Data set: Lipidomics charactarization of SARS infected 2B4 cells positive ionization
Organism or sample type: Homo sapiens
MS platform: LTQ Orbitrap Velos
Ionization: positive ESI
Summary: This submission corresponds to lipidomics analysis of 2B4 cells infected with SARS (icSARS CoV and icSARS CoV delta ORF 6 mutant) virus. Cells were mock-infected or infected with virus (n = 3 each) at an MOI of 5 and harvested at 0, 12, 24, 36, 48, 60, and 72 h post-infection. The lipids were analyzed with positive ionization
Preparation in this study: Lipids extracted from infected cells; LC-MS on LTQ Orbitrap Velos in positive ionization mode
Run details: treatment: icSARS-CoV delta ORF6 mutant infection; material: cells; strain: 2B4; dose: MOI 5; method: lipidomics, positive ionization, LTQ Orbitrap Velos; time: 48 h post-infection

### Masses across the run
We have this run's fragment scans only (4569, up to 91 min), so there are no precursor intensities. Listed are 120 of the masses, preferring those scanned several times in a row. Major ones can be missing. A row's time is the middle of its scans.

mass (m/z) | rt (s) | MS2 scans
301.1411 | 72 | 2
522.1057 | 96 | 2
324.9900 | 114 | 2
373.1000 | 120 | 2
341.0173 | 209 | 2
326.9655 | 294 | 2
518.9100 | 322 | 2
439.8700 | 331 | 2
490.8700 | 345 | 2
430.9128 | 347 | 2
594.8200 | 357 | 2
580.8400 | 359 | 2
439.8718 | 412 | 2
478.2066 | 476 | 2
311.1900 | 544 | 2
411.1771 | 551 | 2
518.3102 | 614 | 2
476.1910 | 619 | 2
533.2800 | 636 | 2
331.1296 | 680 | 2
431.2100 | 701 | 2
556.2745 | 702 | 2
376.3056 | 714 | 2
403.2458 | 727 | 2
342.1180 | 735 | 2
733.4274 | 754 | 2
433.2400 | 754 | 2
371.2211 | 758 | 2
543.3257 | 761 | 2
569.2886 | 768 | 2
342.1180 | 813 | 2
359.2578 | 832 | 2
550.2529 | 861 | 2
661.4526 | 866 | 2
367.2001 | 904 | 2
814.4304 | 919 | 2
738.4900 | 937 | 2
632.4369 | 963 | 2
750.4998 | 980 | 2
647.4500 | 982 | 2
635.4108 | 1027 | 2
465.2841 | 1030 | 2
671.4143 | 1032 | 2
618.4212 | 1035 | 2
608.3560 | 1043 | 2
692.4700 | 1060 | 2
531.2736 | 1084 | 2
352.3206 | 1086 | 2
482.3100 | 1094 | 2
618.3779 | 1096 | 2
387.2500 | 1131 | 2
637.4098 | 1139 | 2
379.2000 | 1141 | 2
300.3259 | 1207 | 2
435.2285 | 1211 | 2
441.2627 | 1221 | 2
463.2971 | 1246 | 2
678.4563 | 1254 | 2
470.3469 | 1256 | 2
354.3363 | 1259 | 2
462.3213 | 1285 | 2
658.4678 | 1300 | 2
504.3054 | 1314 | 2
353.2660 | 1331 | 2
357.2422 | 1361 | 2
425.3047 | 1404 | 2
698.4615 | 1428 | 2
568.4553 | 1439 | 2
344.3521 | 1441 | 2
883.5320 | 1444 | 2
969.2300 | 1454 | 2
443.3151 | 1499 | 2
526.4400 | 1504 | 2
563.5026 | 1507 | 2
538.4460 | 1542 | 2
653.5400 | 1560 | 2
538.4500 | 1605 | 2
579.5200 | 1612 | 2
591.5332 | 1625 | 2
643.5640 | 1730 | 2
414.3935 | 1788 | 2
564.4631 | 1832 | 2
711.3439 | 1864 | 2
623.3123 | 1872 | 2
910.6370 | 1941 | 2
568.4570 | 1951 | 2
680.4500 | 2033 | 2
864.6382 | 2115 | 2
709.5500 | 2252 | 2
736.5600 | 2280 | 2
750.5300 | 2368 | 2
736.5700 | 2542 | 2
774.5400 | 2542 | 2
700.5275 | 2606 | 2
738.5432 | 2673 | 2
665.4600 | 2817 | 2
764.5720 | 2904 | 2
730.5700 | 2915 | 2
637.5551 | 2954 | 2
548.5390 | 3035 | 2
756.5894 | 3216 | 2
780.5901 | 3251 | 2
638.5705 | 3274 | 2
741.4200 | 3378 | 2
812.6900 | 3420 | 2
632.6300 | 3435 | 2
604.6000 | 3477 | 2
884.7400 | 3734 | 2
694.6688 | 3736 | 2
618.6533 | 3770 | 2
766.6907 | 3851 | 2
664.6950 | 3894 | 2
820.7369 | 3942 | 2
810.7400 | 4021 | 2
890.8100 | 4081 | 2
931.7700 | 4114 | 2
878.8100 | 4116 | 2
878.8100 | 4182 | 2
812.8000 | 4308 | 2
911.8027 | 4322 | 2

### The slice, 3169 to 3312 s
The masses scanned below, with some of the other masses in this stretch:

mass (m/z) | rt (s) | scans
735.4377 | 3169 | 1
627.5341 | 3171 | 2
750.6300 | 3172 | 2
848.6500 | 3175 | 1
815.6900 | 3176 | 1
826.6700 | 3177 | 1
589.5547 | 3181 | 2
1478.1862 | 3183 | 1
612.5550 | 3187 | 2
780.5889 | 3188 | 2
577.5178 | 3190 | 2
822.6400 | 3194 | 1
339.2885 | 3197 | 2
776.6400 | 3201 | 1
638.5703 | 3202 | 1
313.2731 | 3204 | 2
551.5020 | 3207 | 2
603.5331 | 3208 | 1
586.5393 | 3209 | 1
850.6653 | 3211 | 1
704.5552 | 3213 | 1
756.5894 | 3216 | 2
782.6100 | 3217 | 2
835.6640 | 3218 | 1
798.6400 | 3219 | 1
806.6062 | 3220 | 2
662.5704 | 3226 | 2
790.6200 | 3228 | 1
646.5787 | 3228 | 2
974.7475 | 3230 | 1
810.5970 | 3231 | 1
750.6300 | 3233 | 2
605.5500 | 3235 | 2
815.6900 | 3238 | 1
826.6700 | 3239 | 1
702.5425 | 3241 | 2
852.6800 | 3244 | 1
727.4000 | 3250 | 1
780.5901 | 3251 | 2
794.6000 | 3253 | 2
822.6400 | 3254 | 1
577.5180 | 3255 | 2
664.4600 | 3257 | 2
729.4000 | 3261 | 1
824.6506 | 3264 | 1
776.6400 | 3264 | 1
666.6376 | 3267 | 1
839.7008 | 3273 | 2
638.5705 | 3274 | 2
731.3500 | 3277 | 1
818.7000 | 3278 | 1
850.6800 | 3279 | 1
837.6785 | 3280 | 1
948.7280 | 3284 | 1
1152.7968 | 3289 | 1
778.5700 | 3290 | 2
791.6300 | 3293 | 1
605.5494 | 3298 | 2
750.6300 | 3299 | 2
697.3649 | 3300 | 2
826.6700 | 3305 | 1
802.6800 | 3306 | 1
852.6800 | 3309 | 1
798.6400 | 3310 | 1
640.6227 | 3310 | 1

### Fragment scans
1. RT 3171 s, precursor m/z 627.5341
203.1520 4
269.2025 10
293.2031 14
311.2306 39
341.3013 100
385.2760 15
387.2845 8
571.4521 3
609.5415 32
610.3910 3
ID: The ion is C41H71O4+. A better scan would help confirm this. Much of the strong signal is not assigned to this ion.

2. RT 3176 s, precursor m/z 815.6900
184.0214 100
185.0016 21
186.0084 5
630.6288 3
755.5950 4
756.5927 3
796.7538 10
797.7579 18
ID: Best ion formula, uncertain: C47H94N2O6P+. What was isolated is the M+2 isotope of that ion.

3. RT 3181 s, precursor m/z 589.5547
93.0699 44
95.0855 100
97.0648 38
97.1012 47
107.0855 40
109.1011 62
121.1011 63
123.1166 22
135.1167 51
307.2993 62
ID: C39H73O3+; most likely C39H72O3 as [M+H]+. No structure assigned.
Peak assignments:
93.0699: C7H9+
95.0855: C7H11+
97.0648: C6H9O+
97.1012: C7H13+
107.0855: C8H11+
109.1011: C8H13+
121.1011: C9H13+
123.1166: C9H15+
135.1167: C10H15+
307.2993: C21H39O+

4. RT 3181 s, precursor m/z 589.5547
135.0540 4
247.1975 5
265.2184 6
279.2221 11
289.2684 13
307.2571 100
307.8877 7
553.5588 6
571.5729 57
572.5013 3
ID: The ion is C39H73O3+. A better scan would help confirm this. Much of the strong signal is not assigned to this ion.

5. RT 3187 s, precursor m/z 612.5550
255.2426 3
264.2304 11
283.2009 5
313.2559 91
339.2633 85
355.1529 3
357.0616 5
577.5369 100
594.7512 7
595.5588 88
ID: Best ion formula, uncertain: C37H74NO5+. A better scan would help confirm this. Much of the strong signal is not assigned to this ion.

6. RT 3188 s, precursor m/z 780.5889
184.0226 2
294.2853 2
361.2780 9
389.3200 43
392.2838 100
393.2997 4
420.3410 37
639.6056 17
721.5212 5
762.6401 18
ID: The ion is C45H83NO7P+. Class: Glycerophospholipids. A better scan would help confirm this.
Peak assignments:
389.3200: C29H41+
639.6056: C44H79O2+ loss of CH4NO5P

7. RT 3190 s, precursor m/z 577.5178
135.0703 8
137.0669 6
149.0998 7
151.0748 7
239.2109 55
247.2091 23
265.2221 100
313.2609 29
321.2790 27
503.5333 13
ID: Best ion formula, uncertain: C37H69O4+. Much of the strong signal is not assigned to this ion.

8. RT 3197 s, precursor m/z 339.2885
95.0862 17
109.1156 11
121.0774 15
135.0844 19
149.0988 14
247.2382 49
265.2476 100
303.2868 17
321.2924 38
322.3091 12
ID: C21H39O3+; most likely C21H38O3 as [M+H]+. No structure assigned. Much of the strong signal is not assigned to this ion.

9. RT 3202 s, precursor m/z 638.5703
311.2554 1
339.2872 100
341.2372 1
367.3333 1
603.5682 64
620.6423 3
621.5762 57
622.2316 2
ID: The ion is C39H76NO5+. A better scan would help confirm this. Much of the strong signal is not assigned to this ion.

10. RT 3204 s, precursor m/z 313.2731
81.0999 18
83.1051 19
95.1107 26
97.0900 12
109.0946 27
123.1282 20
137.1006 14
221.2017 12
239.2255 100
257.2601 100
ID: The ion is C19H37O3+. A better scan would help confirm this. Much of the strong signal is not assigned to this ion.

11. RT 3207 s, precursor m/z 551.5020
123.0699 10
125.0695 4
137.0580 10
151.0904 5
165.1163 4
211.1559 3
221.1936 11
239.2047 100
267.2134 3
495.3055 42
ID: The ion is C35H67O4+. A better scan would help confirm this.

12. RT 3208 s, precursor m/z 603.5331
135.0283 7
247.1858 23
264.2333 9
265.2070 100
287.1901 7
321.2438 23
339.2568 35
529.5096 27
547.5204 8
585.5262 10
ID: Best ion formula, uncertain: C39H71O4+. A better scan would help confirm this. Much of the strong signal is not assigned to this ion.

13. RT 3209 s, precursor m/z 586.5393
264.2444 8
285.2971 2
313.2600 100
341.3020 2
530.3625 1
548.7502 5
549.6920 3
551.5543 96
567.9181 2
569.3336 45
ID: Best ion formula, uncertain: C35H72NO5+.

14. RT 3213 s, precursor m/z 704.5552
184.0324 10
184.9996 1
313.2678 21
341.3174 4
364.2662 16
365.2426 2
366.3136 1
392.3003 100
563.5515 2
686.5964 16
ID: The ion is C39H79NO7P+. A better scan would help confirm this.

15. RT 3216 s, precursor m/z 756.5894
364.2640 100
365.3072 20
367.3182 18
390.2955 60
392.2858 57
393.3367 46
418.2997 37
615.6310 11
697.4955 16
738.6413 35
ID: The ion is C43H83NO7P+.

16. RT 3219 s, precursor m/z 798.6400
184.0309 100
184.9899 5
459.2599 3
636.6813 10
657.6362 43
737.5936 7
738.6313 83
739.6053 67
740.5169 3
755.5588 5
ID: Best ion formula, uncertain: C46H89NO7P+.

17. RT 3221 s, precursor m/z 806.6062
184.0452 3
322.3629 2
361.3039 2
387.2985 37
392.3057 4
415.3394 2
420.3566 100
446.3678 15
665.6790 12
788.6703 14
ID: The ion is C47H85NO7P+. A better scan would help confirm this.

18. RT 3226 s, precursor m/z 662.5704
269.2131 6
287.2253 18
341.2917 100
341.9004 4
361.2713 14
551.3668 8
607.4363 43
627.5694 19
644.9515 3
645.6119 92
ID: Best ion formula, uncertain: C41H76NO5+. Much of the strong signal is not assigned to this ion.

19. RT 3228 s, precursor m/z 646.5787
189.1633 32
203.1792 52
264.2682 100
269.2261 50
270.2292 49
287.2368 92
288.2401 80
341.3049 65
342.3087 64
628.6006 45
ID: Best ion formula, uncertain: C41H76NO4+.
Peak assignments:
189.1633: C14H21+
203.1792: C15H23+
264.2682: C18H34N+
269.2261: C20H29+
287.2368: C20H31O+
341.3049: C21H41O3+

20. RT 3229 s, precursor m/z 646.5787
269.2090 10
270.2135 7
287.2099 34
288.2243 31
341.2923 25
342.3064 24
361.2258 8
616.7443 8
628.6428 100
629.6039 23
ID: Best ion formula, uncertain: C41H76NO4+. A better scan would help confirm this. Much of the strong signal is not assigned to this ion.

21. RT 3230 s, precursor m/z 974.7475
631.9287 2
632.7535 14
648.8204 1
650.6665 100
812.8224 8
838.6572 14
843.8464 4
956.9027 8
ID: Best ion formula, uncertain: C54H104NO13+. A better scan would help confirm this.

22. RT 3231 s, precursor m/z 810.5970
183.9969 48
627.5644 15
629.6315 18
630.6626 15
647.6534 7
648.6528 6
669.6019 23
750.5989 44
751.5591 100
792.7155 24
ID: Best ion formula, uncertain: C46H85NO8P+. A better scan would help confirm this.

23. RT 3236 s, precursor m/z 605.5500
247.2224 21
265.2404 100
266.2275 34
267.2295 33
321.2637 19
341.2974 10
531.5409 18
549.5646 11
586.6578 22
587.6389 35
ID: The ion is C39H73O4+. A better scan would help confirm this. Much of the strong signal is not assigned to this ion.

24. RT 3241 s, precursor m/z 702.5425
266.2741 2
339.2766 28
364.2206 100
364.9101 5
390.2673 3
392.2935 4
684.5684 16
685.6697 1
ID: The ion is C39H77NO7P+. A better scan would help confirm this.

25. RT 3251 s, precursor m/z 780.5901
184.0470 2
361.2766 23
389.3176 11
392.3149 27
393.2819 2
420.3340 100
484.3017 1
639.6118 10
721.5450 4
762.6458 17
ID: The ion is C45H83NO7P+. A better scan would help confirm this.

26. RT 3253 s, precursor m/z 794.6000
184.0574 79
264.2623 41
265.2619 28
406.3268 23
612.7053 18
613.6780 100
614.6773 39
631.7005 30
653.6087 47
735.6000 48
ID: The ion is C46H85NO7P+. A better scan would help confirm this. Much of the strong signal is not assigned to this ion.

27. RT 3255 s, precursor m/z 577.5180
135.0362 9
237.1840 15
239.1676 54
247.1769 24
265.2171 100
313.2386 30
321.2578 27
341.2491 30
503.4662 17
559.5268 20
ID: Best ion formula, uncertain: C37H69O4+.

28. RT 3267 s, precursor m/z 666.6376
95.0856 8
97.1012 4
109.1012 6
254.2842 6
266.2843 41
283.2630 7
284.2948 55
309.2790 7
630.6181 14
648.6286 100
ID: Tentatively the lipid Cer 42:1;O3 (C42H83NO4, [M+H]+).
Peak assignments:
95.0856: C7H11+
97.1012: C7H13+
109.1012: C8H13+
254.2842: C17H36N+
266.2843: C18H36N+
283.2630: C18H35O2+
284.2948: C18H38NO+
309.2790: C20H37O2+
630.6181: C42H80NO2+ loss of 2 H2O
648.6286: C42H82NO3+ loss of H2O

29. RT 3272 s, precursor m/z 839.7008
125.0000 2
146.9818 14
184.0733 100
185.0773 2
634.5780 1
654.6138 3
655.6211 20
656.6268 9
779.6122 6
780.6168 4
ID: C49H96N2O6P+; most likely C49H95N2O6P as [M+H]+. No structure assigned.
Peak assignments:
184.0733: C5H15NO4P+

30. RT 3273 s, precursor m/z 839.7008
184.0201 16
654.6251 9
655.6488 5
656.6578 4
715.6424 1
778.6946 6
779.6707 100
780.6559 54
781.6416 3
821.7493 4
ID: Probably SM 44:3;O2, C49H95N2O6P, as [M+H]+. A better scan would help confirm this.
Peak assignments:
779.6707: C48H92O5P+ loss of CH4N2O

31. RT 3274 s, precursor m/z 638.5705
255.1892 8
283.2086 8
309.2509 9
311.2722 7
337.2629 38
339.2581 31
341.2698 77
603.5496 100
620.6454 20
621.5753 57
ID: Best ion formula, uncertain: C39H76NO5+. Much of the strong signal is not assigned to this ion.

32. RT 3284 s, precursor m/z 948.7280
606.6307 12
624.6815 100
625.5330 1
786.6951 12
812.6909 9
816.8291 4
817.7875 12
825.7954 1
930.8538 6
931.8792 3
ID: Best ion formula, uncertain: C52H102NO13+. A better scan would help confirm this.

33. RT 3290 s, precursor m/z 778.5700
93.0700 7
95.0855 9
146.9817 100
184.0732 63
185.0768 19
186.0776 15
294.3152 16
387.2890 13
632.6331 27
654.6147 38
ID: The ion is C45H81NO7P+.

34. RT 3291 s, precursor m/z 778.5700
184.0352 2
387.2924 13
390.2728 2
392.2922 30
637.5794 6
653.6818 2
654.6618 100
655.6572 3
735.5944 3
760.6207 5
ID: The ion is C45H81NO7P+. A better scan would help confirm this. Much of the strong signal is not assigned to this ion.

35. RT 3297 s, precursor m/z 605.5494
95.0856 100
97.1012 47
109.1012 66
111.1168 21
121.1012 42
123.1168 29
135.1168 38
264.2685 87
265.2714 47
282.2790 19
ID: C39H73O4+; most likely C39H74O5 as [M+H-H2O]+. No structure assigned. Class: Glycerolipids.
Peak assignments:
95.0856: C7H11+
97.1012: C7H13+
109.1012: C8H13+
111.1168: C8H15+
121.1012: C9H13+
123.1168: C9H15+
135.1168: C10H15+

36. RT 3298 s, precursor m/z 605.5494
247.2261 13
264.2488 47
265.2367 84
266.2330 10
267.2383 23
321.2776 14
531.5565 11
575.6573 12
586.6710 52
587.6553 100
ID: The ion is C39H73O4+. A better scan would help confirm this. Much of the strong signal is not assigned to this ion.

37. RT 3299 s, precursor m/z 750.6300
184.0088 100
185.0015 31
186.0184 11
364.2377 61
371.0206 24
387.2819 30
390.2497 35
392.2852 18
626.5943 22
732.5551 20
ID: Best ion formula, uncertain: C42H87NO7P+. What was isolated is the M+2 isotope of that ion.

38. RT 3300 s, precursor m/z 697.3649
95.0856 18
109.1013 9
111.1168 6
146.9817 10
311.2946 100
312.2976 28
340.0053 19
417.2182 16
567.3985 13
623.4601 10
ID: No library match. Formula: undetermined. Low-mass fragments fit 111.1168 C8H15+, 109.1013 C8H13+, 95.0856 C7H11+.

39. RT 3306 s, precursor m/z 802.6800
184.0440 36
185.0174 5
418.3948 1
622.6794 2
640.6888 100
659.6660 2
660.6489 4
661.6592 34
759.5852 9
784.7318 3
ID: Best ion formula, uncertain: C46H92NO9+. A better scan would help confirm this. Much of the strong signal is not assigned to this ion.

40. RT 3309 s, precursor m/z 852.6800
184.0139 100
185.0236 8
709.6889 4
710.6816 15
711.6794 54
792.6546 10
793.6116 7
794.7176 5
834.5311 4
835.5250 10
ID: Best ion formula, uncertain: C50H95NO7P+. A better scan would help confirm this.
Peak assignments:
710.6816: C48H88NO2+ loss of C2H7O5P
711.6794: C45H92O3P+ loss of C5H3NO4
793.6116: C47H86O7P+ loss of C3H9N

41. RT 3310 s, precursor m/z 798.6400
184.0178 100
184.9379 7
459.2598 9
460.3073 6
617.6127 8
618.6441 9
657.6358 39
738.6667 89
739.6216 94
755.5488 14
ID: Best ion formula, uncertain: C46H89NO7P+. A better scan would help confirm this.

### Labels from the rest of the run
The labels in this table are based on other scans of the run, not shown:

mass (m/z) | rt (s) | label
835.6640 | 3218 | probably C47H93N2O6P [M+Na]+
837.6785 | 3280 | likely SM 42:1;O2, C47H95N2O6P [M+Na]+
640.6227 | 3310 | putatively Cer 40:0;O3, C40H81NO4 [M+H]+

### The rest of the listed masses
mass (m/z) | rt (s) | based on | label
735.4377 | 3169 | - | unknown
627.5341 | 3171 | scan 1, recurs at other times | probably C41H71O4+ (the spectrum may be mixed) (perhaps background, or a peak's tail)
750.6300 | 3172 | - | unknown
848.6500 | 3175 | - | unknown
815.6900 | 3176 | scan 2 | perhaps an isotope peak of C47H94N2O6P+
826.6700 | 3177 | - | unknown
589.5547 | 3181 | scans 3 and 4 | probably C39H72O3 [M+H]+
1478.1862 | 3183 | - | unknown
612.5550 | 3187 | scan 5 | tentatively C37H74NO5+ (the spectrum may be mixed)
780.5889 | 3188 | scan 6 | probably C45H83NO7P+
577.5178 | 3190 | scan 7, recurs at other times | tentatively C37H69O4+ (the spectrum may be mixed) (perhaps background, or a peak's tail)
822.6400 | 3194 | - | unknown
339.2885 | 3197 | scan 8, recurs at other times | probably C21H38O3 [M+H]+ (the spectrum may be mixed) (perhaps background, or a peak's tail)
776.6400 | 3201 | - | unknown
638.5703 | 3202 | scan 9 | probably C39H76NO5+ (the spectrum may be mixed)
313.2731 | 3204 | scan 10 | probably C19H37O3+ (the spectrum may be mixed)
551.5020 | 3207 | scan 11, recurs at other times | probably C35H67O4+ (perhaps background, or a peak's tail)
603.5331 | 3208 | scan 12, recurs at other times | tentatively C39H71O4+ (the spectrum may be mixed) (perhaps background, or a peak's tail)
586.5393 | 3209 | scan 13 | tentatively C35H72NO5+
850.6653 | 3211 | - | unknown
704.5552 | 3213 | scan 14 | probably C39H79NO7P+
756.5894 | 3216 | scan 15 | probably C43H83NO7P+
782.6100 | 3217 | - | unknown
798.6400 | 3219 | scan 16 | tentatively C46H89NO7P+
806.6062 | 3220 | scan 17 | probably C47H85NO7P+
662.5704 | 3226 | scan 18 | tentatively C41H76NO5+ (the spectrum may be mixed)
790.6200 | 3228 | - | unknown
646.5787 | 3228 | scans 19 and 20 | tentatively C41H76NO4+
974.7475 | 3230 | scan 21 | tentatively C54H104NO13+
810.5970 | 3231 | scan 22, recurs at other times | tentatively C46H85NO8P+ (perhaps background, or a peak's tail)
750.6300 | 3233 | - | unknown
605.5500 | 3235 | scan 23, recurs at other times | probably C39H73O4+ (the spectrum may be mixed) (perhaps background, or a peak's tail)
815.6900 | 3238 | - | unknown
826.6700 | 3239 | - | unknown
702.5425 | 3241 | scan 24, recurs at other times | probably C39H77NO7P+ (perhaps background, or a peak's tail)
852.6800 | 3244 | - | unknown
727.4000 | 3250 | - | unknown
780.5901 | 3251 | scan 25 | probably C45H83NO7P+
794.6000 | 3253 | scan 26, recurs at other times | probably C46H85NO7P+ (the spectrum may be mixed) (perhaps background, or a peak's tail)
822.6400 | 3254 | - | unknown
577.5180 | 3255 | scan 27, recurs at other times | tentatively C37H69O4+ (perhaps background, or a peak's tail)
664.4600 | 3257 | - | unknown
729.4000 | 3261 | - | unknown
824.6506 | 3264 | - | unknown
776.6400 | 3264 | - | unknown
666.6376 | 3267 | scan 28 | tentatively Cer 42:1;O3, C42H83NO4 [M+H]+
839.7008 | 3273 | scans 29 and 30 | likely SM 44:3;O2, C49H95N2O6P [M+H]+
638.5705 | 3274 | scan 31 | tentatively C39H76NO5+ (the spectrum may be mixed)
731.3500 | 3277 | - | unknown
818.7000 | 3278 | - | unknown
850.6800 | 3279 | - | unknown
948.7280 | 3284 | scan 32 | tentatively C52H102NO13+
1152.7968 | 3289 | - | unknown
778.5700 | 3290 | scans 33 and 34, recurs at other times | probably C45H81NO7P+ (perhaps background, or a peak's tail)
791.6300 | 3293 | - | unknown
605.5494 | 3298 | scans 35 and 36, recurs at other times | probably C39H74O5 [M+H-H2O]+ (perhaps background, or a peak's tail)
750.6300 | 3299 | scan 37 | perhaps an isotope peak of C42H87NO7P+
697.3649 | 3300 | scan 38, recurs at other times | unknown (perhaps background, or a peak's tail)
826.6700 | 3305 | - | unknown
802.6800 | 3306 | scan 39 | tentatively C46H92NO9+ (the spectrum may be mixed)
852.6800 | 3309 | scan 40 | tentatively C50H95NO7P+
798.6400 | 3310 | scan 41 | tentatively C46H89NO7P+